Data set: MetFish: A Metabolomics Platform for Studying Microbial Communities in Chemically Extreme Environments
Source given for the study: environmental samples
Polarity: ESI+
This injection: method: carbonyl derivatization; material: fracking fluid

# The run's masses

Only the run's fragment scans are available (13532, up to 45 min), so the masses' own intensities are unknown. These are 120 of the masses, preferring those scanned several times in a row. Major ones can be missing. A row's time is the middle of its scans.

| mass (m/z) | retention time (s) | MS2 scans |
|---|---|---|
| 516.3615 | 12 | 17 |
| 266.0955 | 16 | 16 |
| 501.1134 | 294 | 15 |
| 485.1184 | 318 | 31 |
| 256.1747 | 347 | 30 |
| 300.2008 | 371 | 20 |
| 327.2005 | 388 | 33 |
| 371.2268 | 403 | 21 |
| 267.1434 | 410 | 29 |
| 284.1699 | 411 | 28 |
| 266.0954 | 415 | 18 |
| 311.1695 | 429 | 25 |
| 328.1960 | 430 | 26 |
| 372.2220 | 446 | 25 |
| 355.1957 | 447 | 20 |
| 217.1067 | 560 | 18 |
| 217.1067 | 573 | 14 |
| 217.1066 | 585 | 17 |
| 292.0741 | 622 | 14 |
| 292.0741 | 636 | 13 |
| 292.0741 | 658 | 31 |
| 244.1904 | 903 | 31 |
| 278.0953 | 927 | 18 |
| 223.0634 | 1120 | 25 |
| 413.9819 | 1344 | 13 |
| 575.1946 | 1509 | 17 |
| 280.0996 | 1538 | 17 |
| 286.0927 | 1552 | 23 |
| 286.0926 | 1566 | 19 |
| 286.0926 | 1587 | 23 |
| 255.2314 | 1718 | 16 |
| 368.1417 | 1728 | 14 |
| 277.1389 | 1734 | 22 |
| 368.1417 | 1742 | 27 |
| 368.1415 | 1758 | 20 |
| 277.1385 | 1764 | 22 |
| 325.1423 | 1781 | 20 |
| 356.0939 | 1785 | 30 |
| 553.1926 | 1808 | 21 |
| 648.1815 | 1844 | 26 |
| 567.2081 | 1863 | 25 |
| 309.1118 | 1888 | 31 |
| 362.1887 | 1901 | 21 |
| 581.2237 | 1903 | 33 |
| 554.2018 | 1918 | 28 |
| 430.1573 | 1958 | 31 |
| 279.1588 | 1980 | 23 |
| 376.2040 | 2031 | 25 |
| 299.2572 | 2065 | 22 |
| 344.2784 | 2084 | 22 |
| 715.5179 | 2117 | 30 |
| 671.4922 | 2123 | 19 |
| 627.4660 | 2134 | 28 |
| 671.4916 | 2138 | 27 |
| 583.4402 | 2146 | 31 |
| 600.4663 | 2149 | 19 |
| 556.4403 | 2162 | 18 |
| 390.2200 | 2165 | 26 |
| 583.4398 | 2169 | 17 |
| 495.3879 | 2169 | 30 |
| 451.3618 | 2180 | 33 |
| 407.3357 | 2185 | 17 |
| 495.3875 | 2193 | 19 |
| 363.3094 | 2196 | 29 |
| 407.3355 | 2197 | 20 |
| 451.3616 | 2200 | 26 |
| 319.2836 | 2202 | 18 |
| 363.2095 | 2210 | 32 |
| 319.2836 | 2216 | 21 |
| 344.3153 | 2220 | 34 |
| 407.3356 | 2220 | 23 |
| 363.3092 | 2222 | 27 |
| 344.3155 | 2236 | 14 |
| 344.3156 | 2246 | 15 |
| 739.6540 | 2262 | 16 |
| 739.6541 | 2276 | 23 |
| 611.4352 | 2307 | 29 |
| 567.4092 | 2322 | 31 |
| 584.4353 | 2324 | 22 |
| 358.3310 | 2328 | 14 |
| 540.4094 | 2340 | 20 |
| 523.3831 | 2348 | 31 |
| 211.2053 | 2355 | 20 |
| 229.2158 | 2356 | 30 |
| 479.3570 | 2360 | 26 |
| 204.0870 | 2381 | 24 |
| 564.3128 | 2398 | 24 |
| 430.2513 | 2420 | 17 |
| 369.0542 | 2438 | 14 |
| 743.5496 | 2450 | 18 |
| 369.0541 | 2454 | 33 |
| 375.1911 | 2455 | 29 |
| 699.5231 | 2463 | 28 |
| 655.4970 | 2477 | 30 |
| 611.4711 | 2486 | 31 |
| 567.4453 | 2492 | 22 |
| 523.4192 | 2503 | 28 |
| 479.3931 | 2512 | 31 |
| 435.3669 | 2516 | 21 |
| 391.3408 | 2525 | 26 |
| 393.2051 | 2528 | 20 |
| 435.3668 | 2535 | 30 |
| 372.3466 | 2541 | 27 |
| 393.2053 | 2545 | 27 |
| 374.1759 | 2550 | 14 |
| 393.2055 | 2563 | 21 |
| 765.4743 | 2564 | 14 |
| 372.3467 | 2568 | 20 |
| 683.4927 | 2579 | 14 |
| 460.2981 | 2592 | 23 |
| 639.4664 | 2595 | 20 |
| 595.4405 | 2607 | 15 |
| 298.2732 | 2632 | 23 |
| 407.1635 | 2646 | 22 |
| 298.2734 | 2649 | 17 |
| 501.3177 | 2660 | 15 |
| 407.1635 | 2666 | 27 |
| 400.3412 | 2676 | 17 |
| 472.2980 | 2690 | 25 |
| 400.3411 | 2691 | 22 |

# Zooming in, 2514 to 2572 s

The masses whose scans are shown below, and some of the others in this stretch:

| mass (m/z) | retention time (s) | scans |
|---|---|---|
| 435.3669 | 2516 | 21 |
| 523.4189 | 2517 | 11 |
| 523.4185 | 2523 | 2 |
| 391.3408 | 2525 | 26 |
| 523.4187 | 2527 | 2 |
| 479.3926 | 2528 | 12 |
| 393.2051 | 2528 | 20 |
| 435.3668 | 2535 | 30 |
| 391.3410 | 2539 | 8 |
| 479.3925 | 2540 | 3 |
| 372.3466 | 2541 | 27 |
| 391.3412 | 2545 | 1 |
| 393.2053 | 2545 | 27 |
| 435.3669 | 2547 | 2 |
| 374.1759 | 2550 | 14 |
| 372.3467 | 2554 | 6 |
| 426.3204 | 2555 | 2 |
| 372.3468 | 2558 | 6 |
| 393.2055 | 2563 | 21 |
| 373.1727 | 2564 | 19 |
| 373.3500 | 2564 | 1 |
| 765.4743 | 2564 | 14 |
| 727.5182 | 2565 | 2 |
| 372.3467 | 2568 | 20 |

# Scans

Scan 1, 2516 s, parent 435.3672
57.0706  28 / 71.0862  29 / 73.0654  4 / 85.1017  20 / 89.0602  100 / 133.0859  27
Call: Tentatively CCCCCCCCCCCCCCOCCOCCOCCOCCOCCO or a related isomer (C24H50O6, [M+H]+).
Annotated peaks:
- m/z 85.1017 C6H13+
- m/z 73.0654 C4H9O+
- m/z 71.0862 C5H11+
- m/z 57.0706 C4H9+

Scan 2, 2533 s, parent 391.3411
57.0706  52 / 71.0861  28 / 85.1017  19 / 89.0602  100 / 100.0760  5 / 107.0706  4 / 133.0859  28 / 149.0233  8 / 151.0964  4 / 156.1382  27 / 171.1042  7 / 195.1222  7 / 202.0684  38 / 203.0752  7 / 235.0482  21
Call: Tentatively 2-[2-[2-(2-tetradecoxyethoxy)ethoxy]ethoxy]ethanol, CCCCCCCCCCCCCCOCCOCCOCCOCCO or a related isomer (C22H46O5, [M+H]+). Likely class: Organooxygen compounds.
Annotated peaks:
- m/z 151.0964 C6H15O4+
- m/z 107.0706 C4H11O3+
- m/z 85.1017 C6H13+
- m/z 71.0861 C5H11+
- m/z 57.0706 C4H9+

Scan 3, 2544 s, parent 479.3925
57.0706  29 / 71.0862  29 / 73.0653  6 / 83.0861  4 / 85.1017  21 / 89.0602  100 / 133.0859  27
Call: Tentatively 3,6,9,12,15,18-Hexaoxadotriacontan-1-ol, CCCCCCCCCCCCCCOCCOCCOCCOCCOCCOCCO or a related isomer (C26H54O7, [M+H]+).
Annotated peaks:
- m/z 85.1017 C6H13+
- m/z 83.0861 C6H11+
- m/z 73.0653 C4H9O+
- m/z 71.0862 C5H11+
- m/z 57.0706 C4H9+

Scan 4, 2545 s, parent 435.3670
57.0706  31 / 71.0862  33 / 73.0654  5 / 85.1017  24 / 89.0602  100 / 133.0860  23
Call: Tentatively CCCCCCCCCCCCCCOCCOCCOCCOCCOCCO or a related isomer (C24H50O6, [M+H]+).
Annotated peaks:
- m/z 85.1017 C6H13+
- m/z 73.0654 C4H9O+
- m/z 71.0862 C5H11+
- m/z 57.0706 C4H9+

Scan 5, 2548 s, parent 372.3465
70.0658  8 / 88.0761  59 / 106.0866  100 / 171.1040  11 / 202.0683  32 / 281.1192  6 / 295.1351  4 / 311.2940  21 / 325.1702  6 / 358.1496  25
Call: Tentatively N,N-bis(2-hydroxyethyl)octadecanamide, CCCCCCCCCCCCCCCCCC(=O)N(CCO)CCO or a related isomer (C22H45NO3, [M+H]+).
Annotated peaks:
- m/z 106.0866 C4H12NO2+
- m/z 88.0761 C4H10NO+
- m/z 70.0658 C4H8N+

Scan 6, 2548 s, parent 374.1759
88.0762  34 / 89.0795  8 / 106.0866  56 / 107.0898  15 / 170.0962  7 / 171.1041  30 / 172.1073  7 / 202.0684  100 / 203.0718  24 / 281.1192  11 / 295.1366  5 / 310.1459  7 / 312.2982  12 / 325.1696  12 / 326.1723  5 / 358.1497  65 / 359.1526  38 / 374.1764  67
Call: Tentative composition C24H25N2S+. What was isolated is the M+1 isotope of that ion.

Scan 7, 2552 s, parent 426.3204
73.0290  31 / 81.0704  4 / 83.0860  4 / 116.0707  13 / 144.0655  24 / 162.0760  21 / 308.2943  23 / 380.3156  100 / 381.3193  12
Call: Likely formula C24H43NO5 ([M+H]+, ion C24H44NO5+).

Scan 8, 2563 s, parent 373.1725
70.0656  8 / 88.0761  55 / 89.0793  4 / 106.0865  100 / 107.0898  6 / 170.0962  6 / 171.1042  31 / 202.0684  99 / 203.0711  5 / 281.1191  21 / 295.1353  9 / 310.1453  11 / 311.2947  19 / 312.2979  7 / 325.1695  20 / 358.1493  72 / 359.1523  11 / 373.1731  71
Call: Low-mass fragments fit 106.0865 C4H12NO2+, 88.0761 C4H10NO+, 70.0656 C4H8N+.

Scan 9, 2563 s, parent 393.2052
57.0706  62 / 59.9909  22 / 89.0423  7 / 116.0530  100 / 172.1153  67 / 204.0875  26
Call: Likely formula C18H36N2OS3 ([M+H]+, ion C18H37N2OS3+).
Ranked candidates for C18H36N2OS3 [M+H]+:
- CCCCN(CCCC)C(=O)SSC(=S)N(CCCC)CCCC (in silico): 0.16
- CCCCN(CCCC)C(=S)S(=O)C(=S)N(CCCC)CCCC (in silico): 0.03
- other: 0.81
Annotated peaks:
- m/z 204.0875 C9H18NS2+
- m/z 172.1153 C9H18NS+
- m/z 116.0530 C5H10NS+
- m/z 89.0423 C4H9S+
- m/z 59.9909 CH2NS+
- m/z 57.0706 C4H9+

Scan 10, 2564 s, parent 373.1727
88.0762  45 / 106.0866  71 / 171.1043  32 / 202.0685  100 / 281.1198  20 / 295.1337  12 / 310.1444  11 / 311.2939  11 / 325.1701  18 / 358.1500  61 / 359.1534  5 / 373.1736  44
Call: Tentatively CN(C)c1ccc(Sc2ccc(N(C)C)c3ccccc23)c2ccccc12 (C24H24N2S, [M+H]+).
Ranked candidates for C24H24N2S [M+H]+:
- CN(C)c1ccc(Sc2ccc(N(C)C)c3ccccc23)c2ccccc12: 0.63
- other: 0.37
Annotated peaks:
- m/z 373.1736 C24H25N2S+ precursor
- m/z 358.1500 C23H22N2S+•
- m/z 325.1701 C23H21N2+
- m/z 202.0685 C12H12NS+

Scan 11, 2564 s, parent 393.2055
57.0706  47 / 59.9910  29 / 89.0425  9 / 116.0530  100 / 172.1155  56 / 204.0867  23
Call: Likely formula C18H36N2OS3 ([M+H]+, ion C18H37N2OS3+).
Ranked candidates for C18H36N2OS3 [M+H]+:
- CCCCN(CCCC)C(=O)SSC(=S)N(CCCC)CCCC (in silico): 0.16
- CCCCN(CCCC)C(=S)S(=O)C(=S)N(CCCC)CCCC (in silico): 0.03
- other: 0.81
Annotated peaks:
- m/z 172.1155 C9H18NS+
- m/z 116.0530 C5H10NS+
- m/z 89.0425 C4H9S+
- m/z 59.9910 CH2NS+
- m/z 57.0706 C4H9+

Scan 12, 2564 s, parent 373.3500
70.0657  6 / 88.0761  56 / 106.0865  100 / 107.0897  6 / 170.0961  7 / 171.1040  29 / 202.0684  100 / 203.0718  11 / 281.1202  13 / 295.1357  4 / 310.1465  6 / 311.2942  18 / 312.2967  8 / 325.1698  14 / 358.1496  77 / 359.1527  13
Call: Ion formula C22H46NO3+; adduct and structure open. What was isolated is the M+1 isotope of that ion.

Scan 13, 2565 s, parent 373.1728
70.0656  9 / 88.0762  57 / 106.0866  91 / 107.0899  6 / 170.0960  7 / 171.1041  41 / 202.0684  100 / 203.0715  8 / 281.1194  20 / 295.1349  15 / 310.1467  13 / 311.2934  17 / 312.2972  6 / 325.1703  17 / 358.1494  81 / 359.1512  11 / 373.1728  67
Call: Tentatively CN(C)c1ccc(Sc2ccc(N(C)C)c3ccccc23)c2ccccc12 (C24H24N2S, [M+H]+).

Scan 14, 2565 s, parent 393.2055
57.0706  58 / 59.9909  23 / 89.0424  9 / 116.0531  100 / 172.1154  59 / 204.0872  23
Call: Likely formula C18H36N2OS3 ([M+H]+, ion C18H37N2OS3+).
Ranked candidates for C18H36N2OS3 [M+H]+:
- CCCCN(CCCC)C(=O)SSC(=S)N(CCCC)CCCC (in silico): 0.16
- CCCCN(CCCC)C(=S)S(=O)C(=S)N(CCCC)CCCC (in silico): 0.03
- other: 0.81
Annotated peaks:
- m/z 172.1154 C9H18NS+
- m/z 116.0531 C5H10NS+
- m/z 89.0424 C4H9S+
- m/z 59.9909 CH2NS+
- m/z 57.0706 C4H9+

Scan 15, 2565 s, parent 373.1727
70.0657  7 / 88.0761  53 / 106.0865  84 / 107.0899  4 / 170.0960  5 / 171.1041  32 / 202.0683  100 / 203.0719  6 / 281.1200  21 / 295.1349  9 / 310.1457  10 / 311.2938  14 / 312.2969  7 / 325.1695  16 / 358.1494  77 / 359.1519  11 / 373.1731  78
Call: Tentatively CN(C)c1ccc(Sc2ccc(N(C)C)c3ccccc23)c2ccccc12 (C24H24N2S, [M+H]+).

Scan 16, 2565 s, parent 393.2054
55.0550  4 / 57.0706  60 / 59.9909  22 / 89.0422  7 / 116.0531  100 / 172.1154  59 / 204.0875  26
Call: Likely formula C18H36N2OS3 ([M+H]+, ion C18H37N2OS3+).
Ranked candidates for C18H36N2OS3 [M+H]+:
- CCCCN(CCCC)C(=O)SSC(=S)N(CCCC)CCCC (in silico): 0.16
- CCCCN(CCCC)C(=S)S(=O)C(=S)N(CCCC)CCCC (in silico): 0.03
- other: 0.81
Annotated peaks:
- m/z 204.0875 C9H18NS2+
- m/z 172.1154 C9H18NS+
- m/z 116.0531 C5H10NS+
- m/z 89.0422 C4H9S+
- m/z 59.9909 CH2NS+
- m/z 57.0706 C4H9+
- m/z 55.0550 C4H7+

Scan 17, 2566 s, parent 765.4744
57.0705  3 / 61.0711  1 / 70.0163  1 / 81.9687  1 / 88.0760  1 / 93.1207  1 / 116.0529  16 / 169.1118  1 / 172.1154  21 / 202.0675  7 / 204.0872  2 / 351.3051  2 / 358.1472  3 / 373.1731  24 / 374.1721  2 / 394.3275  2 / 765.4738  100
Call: Low-mass fragments fit 88.0760 C4H10NO+, 57.0705 C4H9+.

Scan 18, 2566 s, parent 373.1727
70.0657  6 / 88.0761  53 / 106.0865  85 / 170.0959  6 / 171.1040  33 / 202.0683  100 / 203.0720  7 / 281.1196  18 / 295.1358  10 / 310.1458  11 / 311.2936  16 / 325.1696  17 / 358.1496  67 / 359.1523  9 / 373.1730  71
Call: Tentatively CN(C)c1ccc(Sc2ccc(N(C)C)c3ccccc23)c2ccccc12 (C24H24N2S, [M+H]+).

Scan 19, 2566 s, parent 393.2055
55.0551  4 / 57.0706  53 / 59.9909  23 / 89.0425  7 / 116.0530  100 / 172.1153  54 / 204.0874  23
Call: Likely formula C18H36N2OS3 ([M+H]+, ion C18H37N2OS3+).
Ranked candidates for C18H36N2OS3 [M+H]+:
- CCCCN(CCCC)C(=O)SSC(=S)N(CCCC)CCCC (in silico): 0.16
- CCCCN(CCCC)C(=S)S(=O)C(=S)N(CCCC)CCCC (in silico): 0.03
- other: 0.81
Annotated peaks:
- m/z 204.0874 C9H18NS2+
- m/z 172.1153 C9H18NS+
- m/z 116.0530 C5H10NS+
- m/z 89.0425 C4H9S+
- m/z 59.9909 CH2NS+
- m/z 57.0706 C4H9+
- m/z 55.0551 C4H7+

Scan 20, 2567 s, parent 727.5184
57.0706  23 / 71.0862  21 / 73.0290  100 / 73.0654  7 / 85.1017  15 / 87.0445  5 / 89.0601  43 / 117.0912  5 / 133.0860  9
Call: Tentative composition C37H75O13+.
Annotated peaks:
- m/z 133.0860 C6H13O3+
- m/z 117.0912 C6H13O2+
- m/z 89.0601 C4H9O2+
- m/z 87.0445 C4H7O2+
- m/z 85.1017 C6H13+
- m/z 73.0654 C4H9O+
- m/z 73.0290 C3H5O2+
- m/z 71.0862 C5H11+
- m/z 57.0706 C4H9+

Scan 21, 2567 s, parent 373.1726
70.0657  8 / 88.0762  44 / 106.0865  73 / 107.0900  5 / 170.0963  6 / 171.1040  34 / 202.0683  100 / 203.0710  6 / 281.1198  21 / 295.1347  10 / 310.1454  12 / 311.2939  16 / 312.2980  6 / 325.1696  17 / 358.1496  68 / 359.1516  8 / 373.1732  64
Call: Tentatively CN(C)c1ccc(Sc2ccc(N(C)C)c3ccccc23)c2ccccc12 (C24H24N2S, [M+H]+).

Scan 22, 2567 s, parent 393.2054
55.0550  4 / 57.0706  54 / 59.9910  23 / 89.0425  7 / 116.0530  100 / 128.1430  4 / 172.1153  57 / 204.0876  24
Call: Likely formula C18H36N2OS3 ([M+H]+, ion C18H37N2OS3+).
Ranked candidates for C18H36N2OS3 [M+H]+:
- CCCCN(CCCC)C(=O)SSC(=S)N(CCCC)CCCC (in silico): 0.16
- CCCCN(CCCC)C(=S)S(=O)C(=S)N(CCCC)CCCC (in silico): 0.03
- other: 0.81
Annotated peaks:
- m/z 204.0876 C9H18NS2+
- m/z 172.1153 C9H18NS+
- m/z 128.1430 C8H18N+
- m/z 116.0530 C5H10NS+
- m/z 89.0425 C4H9S+
- m/z 59.9910 CH2NS+
- m/z 57.0706 C4H9+
- m/z 55.0550 C4H7+

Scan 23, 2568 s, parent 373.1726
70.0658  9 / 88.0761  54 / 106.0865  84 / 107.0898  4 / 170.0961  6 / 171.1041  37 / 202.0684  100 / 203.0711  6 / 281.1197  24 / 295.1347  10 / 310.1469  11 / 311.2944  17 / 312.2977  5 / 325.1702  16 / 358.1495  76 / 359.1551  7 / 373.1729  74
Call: Tentatively CN(C)c1ccc(Sc2ccc(N(C)C)c3ccccc23)c2ccccc12 (C24H24N2S, [M+H]+).

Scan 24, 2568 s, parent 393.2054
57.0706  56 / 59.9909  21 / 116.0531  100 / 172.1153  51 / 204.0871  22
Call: Likely formula C18H36N2OS3 ([M+H]+, ion C18H37N2OS3+).
Ranked candidates for C18H36N2OS3 [M+H]+:
- CCCCN(CCCC)C(=O)SSC(=S)N(CCCC)CCCC (in silico): 0.16
- CCCCN(CCCC)C(=S)S(=O)C(=S)N(CCCC)CCCC (in silico): 0.03
- other: 0.81
Annotated peaks:
- m/z 172.1153 C9H18NS+
- m/z 116.0531 C5H10NS+
- m/z 59.9909 CH2NS+
- m/z 57.0706 C4H9+

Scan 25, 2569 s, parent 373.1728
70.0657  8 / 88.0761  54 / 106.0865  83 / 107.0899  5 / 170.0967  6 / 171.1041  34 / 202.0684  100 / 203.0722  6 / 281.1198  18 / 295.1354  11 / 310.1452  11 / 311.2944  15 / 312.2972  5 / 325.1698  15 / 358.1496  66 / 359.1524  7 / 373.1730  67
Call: Tentatively CN(C)c1ccc(Sc2ccc(N(C)C)c3ccccc23)c2ccccc12 (C24H24N2S, [M+H]+).

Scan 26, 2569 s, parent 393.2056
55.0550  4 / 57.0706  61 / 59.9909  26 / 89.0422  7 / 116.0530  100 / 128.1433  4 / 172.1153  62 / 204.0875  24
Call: Likely formula C18H36N2OS3 ([M+H]+, ion C18H37N2OS3+).
Ranked candidates for C18H36N2OS3 [M+H]+:
- CCCCN(CCCC)C(=O)SSC(=S)N(CCCC)CCCC (in silico): 0.16
- CCCCN(CCCC)C(=S)S(=O)C(=S)N(CCCC)CCCC (in silico): 0.03
- other: 0.81
Annotated peaks:
- m/z 204.0875 C9H18NS2+
- m/z 172.1153 C9H18NS+
- m/z 128.1433 C8H18N+
- m/z 116.0530 C5H10NS+
- m/z 89.0422 C4H9S+
- m/z 59.9909 CH2NS+
- m/z 57.0706 C4H9+
- m/z 55.0550 C4H7+

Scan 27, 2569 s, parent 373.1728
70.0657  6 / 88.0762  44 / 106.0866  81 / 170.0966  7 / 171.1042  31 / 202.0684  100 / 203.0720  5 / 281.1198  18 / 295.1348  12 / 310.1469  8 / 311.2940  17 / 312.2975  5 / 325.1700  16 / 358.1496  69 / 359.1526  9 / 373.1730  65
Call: Tentatively CN(C)c1ccc(Sc2ccc(N(C)C)c3ccccc23)c2ccccc12 (C24H24N2S, [M+H]+).

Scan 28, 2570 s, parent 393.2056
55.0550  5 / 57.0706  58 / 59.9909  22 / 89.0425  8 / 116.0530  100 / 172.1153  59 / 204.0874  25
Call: Likely formula C18H36N2OS3 ([M+H]+, ion C18H37N2OS3+).
Ranked candidates for C18H36N2OS3 [M+H]+:
- CCCCN(CCCC)C(=O)SSC(=S)N(CCCC)CCCC (in silico): 0.16
- CCCCN(CCCC)C(=S)S(=O)C(=S)N(CCCC)CCCC (in silico): 0.03
- other: 0.81
Annotated peaks:
- m/z 204.0874 C9H18NS2+
- m/z 172.1153 C9H18NS+
- m/z 116.0530 C5H10NS+
- m/z 89.0425 C4H9S+
- m/z 59.9909 CH2NS+
- m/z 57.0706 C4H9+
- m/z 55.0550 C4H7+

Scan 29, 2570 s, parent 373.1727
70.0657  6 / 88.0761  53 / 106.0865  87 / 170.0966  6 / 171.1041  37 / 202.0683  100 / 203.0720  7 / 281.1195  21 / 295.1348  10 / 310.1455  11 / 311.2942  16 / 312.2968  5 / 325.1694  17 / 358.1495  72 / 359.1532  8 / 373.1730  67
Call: Tentatively CN(C)c1ccc(Sc2ccc(N(C)C)c3ccccc23)c2ccccc12 (C24H24N2S, [M+H]+).

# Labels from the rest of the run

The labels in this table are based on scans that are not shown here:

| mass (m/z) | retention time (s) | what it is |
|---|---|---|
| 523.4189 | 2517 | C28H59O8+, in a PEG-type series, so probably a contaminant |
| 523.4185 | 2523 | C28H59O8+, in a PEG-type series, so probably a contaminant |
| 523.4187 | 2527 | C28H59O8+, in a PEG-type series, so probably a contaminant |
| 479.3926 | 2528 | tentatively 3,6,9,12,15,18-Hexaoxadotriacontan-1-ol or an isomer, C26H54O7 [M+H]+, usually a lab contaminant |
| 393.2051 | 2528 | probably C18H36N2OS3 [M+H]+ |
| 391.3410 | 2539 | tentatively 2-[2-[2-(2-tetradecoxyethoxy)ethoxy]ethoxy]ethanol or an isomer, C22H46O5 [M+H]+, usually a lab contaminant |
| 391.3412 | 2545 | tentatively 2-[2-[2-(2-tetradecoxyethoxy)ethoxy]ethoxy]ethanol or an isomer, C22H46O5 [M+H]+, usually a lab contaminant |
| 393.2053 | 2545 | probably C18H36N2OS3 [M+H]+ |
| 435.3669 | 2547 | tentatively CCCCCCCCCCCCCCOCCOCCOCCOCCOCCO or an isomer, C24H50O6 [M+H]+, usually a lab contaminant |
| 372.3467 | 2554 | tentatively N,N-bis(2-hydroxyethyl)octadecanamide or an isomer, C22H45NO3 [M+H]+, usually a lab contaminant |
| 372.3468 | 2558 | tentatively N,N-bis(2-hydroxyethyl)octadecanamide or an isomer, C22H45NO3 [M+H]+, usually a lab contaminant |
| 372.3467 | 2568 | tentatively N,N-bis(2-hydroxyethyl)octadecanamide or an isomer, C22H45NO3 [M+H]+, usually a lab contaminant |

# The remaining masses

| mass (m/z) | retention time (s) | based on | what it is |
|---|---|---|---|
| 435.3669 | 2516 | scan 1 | tentatively CCCCCCCCCCCCCCOCCOCCOCCOCCOCCO or an isomer, C24H50O6 [M+H]+, usually a lab contaminant |
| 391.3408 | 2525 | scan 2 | tentatively 2-[2-[2-(2-tetradecoxyethoxy)ethoxy]ethoxy]ethanol or an isomer, C22H46O5 [M+H]+, usually a lab contaminant |
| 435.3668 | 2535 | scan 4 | tentatively CCCCCCCCCCCCCCOCCOCCOCCOCCOCCO or an isomer, C24H50O6 [M+H]+, usually a lab contaminant |
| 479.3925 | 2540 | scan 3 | tentatively 3,6,9,12,15,18-Hexaoxadotriacontan-1-ol or an isomer, C26H54O7 [M+H]+, usually a lab contaminant |
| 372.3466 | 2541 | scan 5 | tentatively N,N-bis(2-hydroxyethyl)octadecanamide or an isomer, C22H45NO3 [M+H]+, usually a lab contaminant |
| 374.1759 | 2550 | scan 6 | perhaps an isotope peak of C24H25N2S+ |
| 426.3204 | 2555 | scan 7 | probably C24H43NO5 [M+H]+ |
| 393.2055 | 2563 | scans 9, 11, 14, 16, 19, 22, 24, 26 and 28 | probably C18H36N2OS3 [M+H]+ |
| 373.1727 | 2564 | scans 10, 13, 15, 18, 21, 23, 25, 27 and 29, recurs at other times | tentatively CN(C)c1ccc(Sc2ccc(N(C)C)c3ccccc23)c2ccccc12, C24H24N2S [M+H]+ (perhaps background, or a peak's tail) |
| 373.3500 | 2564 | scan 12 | perhaps an isotope peak of C22H46NO3+ |
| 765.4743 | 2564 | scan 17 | unlabelled |
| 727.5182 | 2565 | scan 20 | tentatively C37H75O13+ |